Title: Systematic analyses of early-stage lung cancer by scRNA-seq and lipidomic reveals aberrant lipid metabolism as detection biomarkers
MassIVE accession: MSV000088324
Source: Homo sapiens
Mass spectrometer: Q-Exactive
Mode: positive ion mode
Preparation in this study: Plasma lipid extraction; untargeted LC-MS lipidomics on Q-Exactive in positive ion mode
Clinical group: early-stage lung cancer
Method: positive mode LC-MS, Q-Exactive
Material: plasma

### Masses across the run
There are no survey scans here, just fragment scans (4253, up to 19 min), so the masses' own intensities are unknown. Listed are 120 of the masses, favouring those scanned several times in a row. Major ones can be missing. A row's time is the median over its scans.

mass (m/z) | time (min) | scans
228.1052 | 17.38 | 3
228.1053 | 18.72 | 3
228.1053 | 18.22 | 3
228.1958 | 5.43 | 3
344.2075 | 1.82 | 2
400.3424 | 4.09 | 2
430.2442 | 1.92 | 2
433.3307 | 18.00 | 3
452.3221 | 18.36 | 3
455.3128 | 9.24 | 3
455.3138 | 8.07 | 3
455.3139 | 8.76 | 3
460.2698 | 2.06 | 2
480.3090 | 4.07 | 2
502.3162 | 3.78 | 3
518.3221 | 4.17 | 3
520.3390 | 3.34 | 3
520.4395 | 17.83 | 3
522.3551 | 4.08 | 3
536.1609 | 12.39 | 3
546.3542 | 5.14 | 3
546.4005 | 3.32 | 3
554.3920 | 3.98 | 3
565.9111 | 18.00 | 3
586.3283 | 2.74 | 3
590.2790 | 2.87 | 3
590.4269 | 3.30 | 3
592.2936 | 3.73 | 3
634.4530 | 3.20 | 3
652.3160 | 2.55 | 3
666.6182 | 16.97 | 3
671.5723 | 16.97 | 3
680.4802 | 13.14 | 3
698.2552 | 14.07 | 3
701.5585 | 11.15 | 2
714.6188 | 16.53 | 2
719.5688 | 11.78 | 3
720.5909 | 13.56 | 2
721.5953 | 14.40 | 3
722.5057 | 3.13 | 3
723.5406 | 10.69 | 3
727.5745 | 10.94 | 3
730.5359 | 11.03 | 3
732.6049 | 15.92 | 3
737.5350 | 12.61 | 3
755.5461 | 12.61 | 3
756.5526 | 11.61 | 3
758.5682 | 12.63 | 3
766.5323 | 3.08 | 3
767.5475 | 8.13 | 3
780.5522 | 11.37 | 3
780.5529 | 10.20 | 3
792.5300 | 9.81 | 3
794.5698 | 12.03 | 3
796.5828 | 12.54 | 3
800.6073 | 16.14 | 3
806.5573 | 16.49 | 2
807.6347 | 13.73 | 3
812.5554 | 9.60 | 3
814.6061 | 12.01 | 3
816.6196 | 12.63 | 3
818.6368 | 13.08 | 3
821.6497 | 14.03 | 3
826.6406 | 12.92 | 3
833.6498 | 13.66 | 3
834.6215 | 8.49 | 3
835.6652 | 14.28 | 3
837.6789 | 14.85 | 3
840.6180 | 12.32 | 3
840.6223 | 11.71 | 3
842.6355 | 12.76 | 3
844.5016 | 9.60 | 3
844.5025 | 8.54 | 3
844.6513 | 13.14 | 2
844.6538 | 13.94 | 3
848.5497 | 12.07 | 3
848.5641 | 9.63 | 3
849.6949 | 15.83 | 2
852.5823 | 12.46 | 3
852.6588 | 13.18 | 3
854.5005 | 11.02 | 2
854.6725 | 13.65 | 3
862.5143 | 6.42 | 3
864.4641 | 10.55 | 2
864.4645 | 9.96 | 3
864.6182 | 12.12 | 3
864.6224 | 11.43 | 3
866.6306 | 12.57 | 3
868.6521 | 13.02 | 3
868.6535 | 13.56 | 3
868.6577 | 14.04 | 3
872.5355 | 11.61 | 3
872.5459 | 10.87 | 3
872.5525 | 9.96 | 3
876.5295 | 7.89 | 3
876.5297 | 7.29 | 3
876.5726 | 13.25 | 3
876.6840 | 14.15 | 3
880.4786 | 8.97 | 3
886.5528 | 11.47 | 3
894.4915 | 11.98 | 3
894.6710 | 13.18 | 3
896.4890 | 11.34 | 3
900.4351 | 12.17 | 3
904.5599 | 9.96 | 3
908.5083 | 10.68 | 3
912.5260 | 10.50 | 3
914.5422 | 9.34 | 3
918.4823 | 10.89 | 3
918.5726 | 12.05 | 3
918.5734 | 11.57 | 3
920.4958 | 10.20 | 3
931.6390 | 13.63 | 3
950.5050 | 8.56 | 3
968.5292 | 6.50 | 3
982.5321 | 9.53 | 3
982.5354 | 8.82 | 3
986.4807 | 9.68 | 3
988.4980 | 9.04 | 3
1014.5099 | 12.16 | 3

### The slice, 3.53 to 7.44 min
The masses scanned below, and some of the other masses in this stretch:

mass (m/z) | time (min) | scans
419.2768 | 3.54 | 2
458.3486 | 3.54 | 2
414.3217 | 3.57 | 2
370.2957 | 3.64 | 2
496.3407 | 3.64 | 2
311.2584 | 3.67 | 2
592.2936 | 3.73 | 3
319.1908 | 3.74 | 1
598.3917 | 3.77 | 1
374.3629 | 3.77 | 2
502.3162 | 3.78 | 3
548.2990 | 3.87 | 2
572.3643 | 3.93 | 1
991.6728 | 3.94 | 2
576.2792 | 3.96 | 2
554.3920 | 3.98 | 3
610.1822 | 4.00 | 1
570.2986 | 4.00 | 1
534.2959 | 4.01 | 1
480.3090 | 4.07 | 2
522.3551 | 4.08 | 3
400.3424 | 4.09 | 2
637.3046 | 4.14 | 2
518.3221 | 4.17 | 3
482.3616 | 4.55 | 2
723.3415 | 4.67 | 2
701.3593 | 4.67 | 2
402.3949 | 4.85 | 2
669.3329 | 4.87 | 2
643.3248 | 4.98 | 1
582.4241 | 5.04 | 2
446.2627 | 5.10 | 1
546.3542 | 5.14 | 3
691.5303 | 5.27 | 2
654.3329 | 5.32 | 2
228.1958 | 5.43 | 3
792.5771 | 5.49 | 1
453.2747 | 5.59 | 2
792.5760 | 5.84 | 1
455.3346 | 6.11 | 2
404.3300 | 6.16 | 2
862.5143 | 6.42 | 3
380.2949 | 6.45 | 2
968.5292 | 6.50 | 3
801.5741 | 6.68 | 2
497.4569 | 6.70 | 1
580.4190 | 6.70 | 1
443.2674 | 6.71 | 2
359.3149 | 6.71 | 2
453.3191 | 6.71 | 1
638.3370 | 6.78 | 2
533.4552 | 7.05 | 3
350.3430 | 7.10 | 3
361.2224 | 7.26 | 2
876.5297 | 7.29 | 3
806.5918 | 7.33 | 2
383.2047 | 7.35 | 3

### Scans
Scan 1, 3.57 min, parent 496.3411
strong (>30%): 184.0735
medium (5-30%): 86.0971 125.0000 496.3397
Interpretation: LPC 16:0, C24H51NO7P, [M]+ (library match).
Assigned peaks: m/z 86.0971 C5H12N+; m/z 125.0000 C2H6O4P+; m/z 184.0735 C5H15NO4P+; m/z 496.3397 C24H51NO7P+ precursor

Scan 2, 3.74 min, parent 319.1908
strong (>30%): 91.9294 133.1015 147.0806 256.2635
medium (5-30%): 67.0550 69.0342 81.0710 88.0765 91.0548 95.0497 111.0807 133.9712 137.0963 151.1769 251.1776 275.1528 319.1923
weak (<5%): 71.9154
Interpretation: Composition C19H27O4+; not identified further. Another ion of the same compound would help confirm this.
Assigned peaks: m/z 67.0550 C5H7+; m/z 69.0342 C4H5O+; m/z 81.0710 C6H9+; m/z 91.0548 C7H7+; m/z 95.0497 C6H7O+; m/z 111.0807 C7H11O+; m/z 133.1015 C10H13+; m/z 137.0963 C9H13O+; m/z 147.0806 C10H11O+; m/z 319.1923 C19H27O4+ precursor

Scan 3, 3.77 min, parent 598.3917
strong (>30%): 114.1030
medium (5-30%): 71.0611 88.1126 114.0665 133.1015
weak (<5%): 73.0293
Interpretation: Composition C30H57NNaO9+; not identified further. Another ion of the same compound would help confirm this.
Assigned peaks: m/z 73.0293 C3H5O2+; m/z 88.1126 C5H14N+; m/z 133.1015 C10H13+

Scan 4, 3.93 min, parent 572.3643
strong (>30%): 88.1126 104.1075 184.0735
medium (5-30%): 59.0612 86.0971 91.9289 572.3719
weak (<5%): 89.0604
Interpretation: Composition C30H55NO7P+; not identified further.
Assigned peaks: m/z 86.0971 C5H12N+; m/z 88.1126 C5H14N+; m/z 104.1075 C5H14NO+; m/z 184.0735 C5H15NO4P+; m/z 572.3719 C30H55NO7P+ precursor

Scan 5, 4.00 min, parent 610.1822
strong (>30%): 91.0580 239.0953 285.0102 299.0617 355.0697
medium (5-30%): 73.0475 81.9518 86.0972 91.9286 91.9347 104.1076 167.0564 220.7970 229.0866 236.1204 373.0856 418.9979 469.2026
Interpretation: Reads as siloxane background ion.

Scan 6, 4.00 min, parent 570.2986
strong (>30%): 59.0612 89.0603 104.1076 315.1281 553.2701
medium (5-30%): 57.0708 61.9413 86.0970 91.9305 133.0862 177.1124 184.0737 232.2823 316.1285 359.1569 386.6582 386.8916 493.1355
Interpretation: Tentative composition C30H45NNaO8+. Another ion of the same compound would help confirm this.
Assigned peaks: m/z 57.0708 C4H9+; m/z 86.0970 C5H12N+; m/z 104.1076 C5H14NO+

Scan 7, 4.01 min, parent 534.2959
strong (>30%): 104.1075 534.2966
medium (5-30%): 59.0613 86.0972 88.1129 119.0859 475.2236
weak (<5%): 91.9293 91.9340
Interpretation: Probably LPC 16:0, C24H50NO7P, as [M+K]+.
Assigned peaks: m/z 86.0972 C5H12N+; m/z 88.1129 C5H14N+; m/z 104.1075 C5H14NO+; m/z 119.0859 C9H11+; m/z 475.2236 C21H41KO7P+; m/z 534.2966 C24H50KNO7P+ precursor

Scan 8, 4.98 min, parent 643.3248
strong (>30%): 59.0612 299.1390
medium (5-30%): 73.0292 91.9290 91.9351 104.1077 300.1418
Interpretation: Low-mass fragments fit 104.1077 C5H14NO+, 73.0292 C3H5O2+, 59.0612 C2H7N2+. Formula: undetermined. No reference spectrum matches.

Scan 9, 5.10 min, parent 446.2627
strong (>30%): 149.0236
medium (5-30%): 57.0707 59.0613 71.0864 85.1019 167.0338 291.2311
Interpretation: Low-mass fragments fit 85.1019 C6H13+, 71.0864 C5H11+, 59.0613 C2H7N2+, 57.0707 C4H9+. Formula: undetermined. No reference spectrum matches.

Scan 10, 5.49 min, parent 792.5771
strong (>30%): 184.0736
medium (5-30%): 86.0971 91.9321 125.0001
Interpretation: A weak lead: PC 34:1;O2, C42H82NO10P, [M+H]+. Another ion of the same compound would help confirm this.
Assigned peaks: m/z 86.0971 C5H12N+; m/z 125.0001 C2H6O4P+; m/z 184.0736 C5H15NO4P+

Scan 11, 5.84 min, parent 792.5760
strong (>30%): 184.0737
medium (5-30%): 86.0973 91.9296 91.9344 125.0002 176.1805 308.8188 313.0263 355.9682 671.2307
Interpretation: Probably PC 34:1;O2, C42H82NO10P, as [M+H]+.
Assigned peaks: m/z 86.0973 C5H12N+; m/z 125.0002 C2H6O4P+; m/z 184.0737 C5H15NO4P+

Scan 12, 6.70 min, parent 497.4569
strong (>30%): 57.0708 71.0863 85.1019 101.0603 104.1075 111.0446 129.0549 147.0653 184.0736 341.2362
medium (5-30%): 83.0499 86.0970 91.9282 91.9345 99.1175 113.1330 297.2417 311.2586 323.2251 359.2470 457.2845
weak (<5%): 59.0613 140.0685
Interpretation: Low-mass fragments fit 113.1330 C8H17+, 104.1075 C5H14NO+, 99.1175 C7H15+, 86.0970 C5H12N+, 85.1019 C6H13+, 71.0863 C5H11+, 57.0708 C4H9+. Commonly read as 104.1075 (choline), though other structures fit. Formula: undetermined. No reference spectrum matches.

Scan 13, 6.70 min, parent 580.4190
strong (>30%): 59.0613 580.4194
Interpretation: Composition C31H59NNaO7+; not identified further. Another ion of the same compound would help confirm this.

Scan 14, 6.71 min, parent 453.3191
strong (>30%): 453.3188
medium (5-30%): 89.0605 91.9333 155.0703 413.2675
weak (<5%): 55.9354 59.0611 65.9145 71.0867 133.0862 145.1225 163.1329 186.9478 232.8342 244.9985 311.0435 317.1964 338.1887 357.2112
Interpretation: Tentative composition C24H46NaO6+. A better scan would help confirm this.

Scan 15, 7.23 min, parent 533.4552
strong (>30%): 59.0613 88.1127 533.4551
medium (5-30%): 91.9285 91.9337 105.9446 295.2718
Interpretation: Composition C32H62NaO4+; not identified further. Another ion of the same compound would help confirm this.

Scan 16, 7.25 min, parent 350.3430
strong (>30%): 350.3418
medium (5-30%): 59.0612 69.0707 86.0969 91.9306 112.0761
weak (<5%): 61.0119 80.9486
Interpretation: Ion C23H44NO+, likely [M+H]+ of C23H43NO; structure open.
Assigned peaks: m/z 69.0707 C5H9+; m/z 86.0969 C5H12N+; m/z 112.0761 C6H10NO+; m/z 350.3418 C23H44NO+ precursor

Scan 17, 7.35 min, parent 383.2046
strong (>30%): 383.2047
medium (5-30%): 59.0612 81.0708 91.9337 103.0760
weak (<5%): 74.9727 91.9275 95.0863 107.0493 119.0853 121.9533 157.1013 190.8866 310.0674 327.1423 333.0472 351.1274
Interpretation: Tentatively Tributyl citrate, CCCCOC(=O)CC(O)(CC(=O)OCCCC)C(=O)OCCCC (C18H32O7, [M+Na]+). A better scan would help confirm this.
Chance of each structure for C18H32O7 [M+Na]+: Tributyl citrate, CCCCOC(=O)CC(O)(CC(=O)OCCCC)C(=O)OCCCC: 0.68; something else: 0.32
Assigned peaks: m/z 81.0708 C6H9+; m/z 95.0863 C7H11+; m/z 103.0760 C5H11O2+; m/z 107.0493 C7H7O+; m/z 119.0853 C9H11+; m/z 157.1013 C12H13+; m/z 327.1423 C14H24NaO7+; m/z 383.2047 C18H32NaO7+ precursor

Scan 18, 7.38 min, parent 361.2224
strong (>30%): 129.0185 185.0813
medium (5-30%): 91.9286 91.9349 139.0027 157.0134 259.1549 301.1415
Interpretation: [M+H]+ of C18H32O7; probably Tributyl citrate, CCCCOC(=O)CC(O)(CC(=O)OCCCC)C(=O)OCCCC or a near isomer.
Chance of each structure for C18H32O7 [M+H]+: Tributyl citrate, CCCCOC(=O)CC(O)(CC(=O)OCCCC)C(=O)OCCCC: 0.44; tris(2-methylpropyl) 2-hydroxypropane-1,2,3-tricarboxylate, CC(C)COC(=O)CC(O)(CC(=O)OCC(C)C)C(=O)OCC(C)C: 0.05; something else: 0.51
Assigned peaks: m/z 129.0185 C5H5O4+; m/z 157.0134 C6H5O5+; m/z 185.0813 C9H13O4+; m/z 259.1549 C13H23O5+

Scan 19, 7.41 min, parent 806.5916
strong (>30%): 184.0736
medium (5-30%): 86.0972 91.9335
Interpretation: A weak lead: PC 35:1;O2, C43H84NO10P, [M+H]+.
Assigned peaks: m/z 86.0972 C5H12N+; m/z 184.0736 C5H15NO4P+

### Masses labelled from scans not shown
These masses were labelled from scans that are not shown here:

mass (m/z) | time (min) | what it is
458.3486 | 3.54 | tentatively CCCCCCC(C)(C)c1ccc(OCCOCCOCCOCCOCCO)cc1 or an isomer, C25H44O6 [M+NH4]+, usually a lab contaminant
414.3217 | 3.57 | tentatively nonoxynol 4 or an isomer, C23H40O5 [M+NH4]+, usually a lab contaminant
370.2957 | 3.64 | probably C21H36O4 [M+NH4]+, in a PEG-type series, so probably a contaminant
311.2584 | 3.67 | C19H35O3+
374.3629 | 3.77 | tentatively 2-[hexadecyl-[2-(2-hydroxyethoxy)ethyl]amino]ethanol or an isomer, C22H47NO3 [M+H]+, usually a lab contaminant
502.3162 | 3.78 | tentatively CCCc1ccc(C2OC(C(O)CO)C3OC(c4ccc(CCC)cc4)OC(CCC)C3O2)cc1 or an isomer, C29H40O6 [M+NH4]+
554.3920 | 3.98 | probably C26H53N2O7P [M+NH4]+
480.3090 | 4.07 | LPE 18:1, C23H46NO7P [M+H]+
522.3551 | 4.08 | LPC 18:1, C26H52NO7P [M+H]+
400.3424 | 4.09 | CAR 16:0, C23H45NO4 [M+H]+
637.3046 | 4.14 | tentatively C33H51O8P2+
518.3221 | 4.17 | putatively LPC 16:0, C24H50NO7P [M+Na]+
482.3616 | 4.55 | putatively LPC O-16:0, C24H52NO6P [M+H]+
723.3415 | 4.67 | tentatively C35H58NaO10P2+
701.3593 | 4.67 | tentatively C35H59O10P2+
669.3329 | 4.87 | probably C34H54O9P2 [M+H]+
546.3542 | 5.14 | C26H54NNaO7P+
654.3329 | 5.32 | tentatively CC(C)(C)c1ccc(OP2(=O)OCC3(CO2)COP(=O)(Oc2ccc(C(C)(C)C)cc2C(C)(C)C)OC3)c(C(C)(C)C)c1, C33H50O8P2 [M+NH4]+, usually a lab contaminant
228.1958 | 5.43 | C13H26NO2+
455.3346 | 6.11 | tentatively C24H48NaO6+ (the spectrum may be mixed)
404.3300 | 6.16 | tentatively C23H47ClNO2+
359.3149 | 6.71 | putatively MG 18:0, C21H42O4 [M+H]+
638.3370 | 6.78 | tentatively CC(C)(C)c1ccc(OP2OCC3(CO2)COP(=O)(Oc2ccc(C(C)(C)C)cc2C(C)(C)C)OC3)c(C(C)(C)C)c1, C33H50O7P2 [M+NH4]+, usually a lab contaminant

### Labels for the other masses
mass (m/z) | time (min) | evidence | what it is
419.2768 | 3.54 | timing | probably [M+Na]+ of the molecule that gives 414.3217 (tentatively nonoxynol 4 or an isomer), usually a lab contaminant
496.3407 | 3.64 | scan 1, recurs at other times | putatively LPC 16:0, C24H51NO7P [M]+ (perhaps background, or a peak's tail)
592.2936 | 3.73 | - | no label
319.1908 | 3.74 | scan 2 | probably C19H27O4+
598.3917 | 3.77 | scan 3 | probably C30H57NNaO9+
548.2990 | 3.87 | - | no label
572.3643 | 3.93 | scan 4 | C30H55NO7P+
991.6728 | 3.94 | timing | probably [2M+H]+ of the molecule that gives 534.2959 (likely LPC 16:0)
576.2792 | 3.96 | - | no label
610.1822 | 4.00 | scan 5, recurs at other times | probably a siloxane background ion (perhaps background, or a peak's tail)
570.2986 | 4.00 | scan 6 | tentatively C30H45NNaO8+
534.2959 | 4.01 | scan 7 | likely LPC 16:0, C24H50NO7P [M+K]+
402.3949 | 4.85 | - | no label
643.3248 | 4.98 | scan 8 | no label
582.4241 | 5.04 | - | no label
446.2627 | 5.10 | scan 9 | no label
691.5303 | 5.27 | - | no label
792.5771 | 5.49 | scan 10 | tentatively PC 34:1;O2, C42H82NO10P [M+H]+
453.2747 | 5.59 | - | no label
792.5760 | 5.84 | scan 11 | likely PC 34:1;O2, C42H82NO10P [M+H]+
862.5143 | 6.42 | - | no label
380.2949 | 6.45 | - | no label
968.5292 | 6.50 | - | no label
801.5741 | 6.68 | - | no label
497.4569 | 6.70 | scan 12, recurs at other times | no label (perhaps background, or a peak's tail)
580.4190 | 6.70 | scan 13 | probably C31H59NNaO7+
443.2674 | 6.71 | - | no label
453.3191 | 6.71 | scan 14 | tentatively C24H46NaO6+
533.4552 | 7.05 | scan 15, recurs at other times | probably C32H62NaO4+ (perhaps background, or a peak's tail)
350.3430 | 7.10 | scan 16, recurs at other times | probably C23H43NO [M+H]+ (perhaps background, or a peak's tail)
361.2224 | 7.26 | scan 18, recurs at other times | likely Tributyl citrate or an isomer, C18H32O7 [M+H]+, usually a lab contaminant (perhaps background, or a peak's tail)
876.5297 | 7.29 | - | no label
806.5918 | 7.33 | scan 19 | tentatively PC 35:1;O2, C43H84NO10P [M+H]+
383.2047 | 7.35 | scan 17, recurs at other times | tentatively Tributyl citrate, C18H32O7 [M+Na]+, usually a lab contaminant (perhaps background, or a peak's tail)

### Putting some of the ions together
- At 3.57 min, 2 masses probably come from one molecule, tentatively nonoxynol 4 or an isomer (C23H40O5), usually a lab contaminant: 414.3217 [M+NH4]+ and 419.2768 [M+Na]+.
- At 4.01 min, 2 masses probably come from one molecule, likely LPC 16:0 (C24H50NO7P): 534.2959 [M+K]+ and 991.6728 [2M+H]+.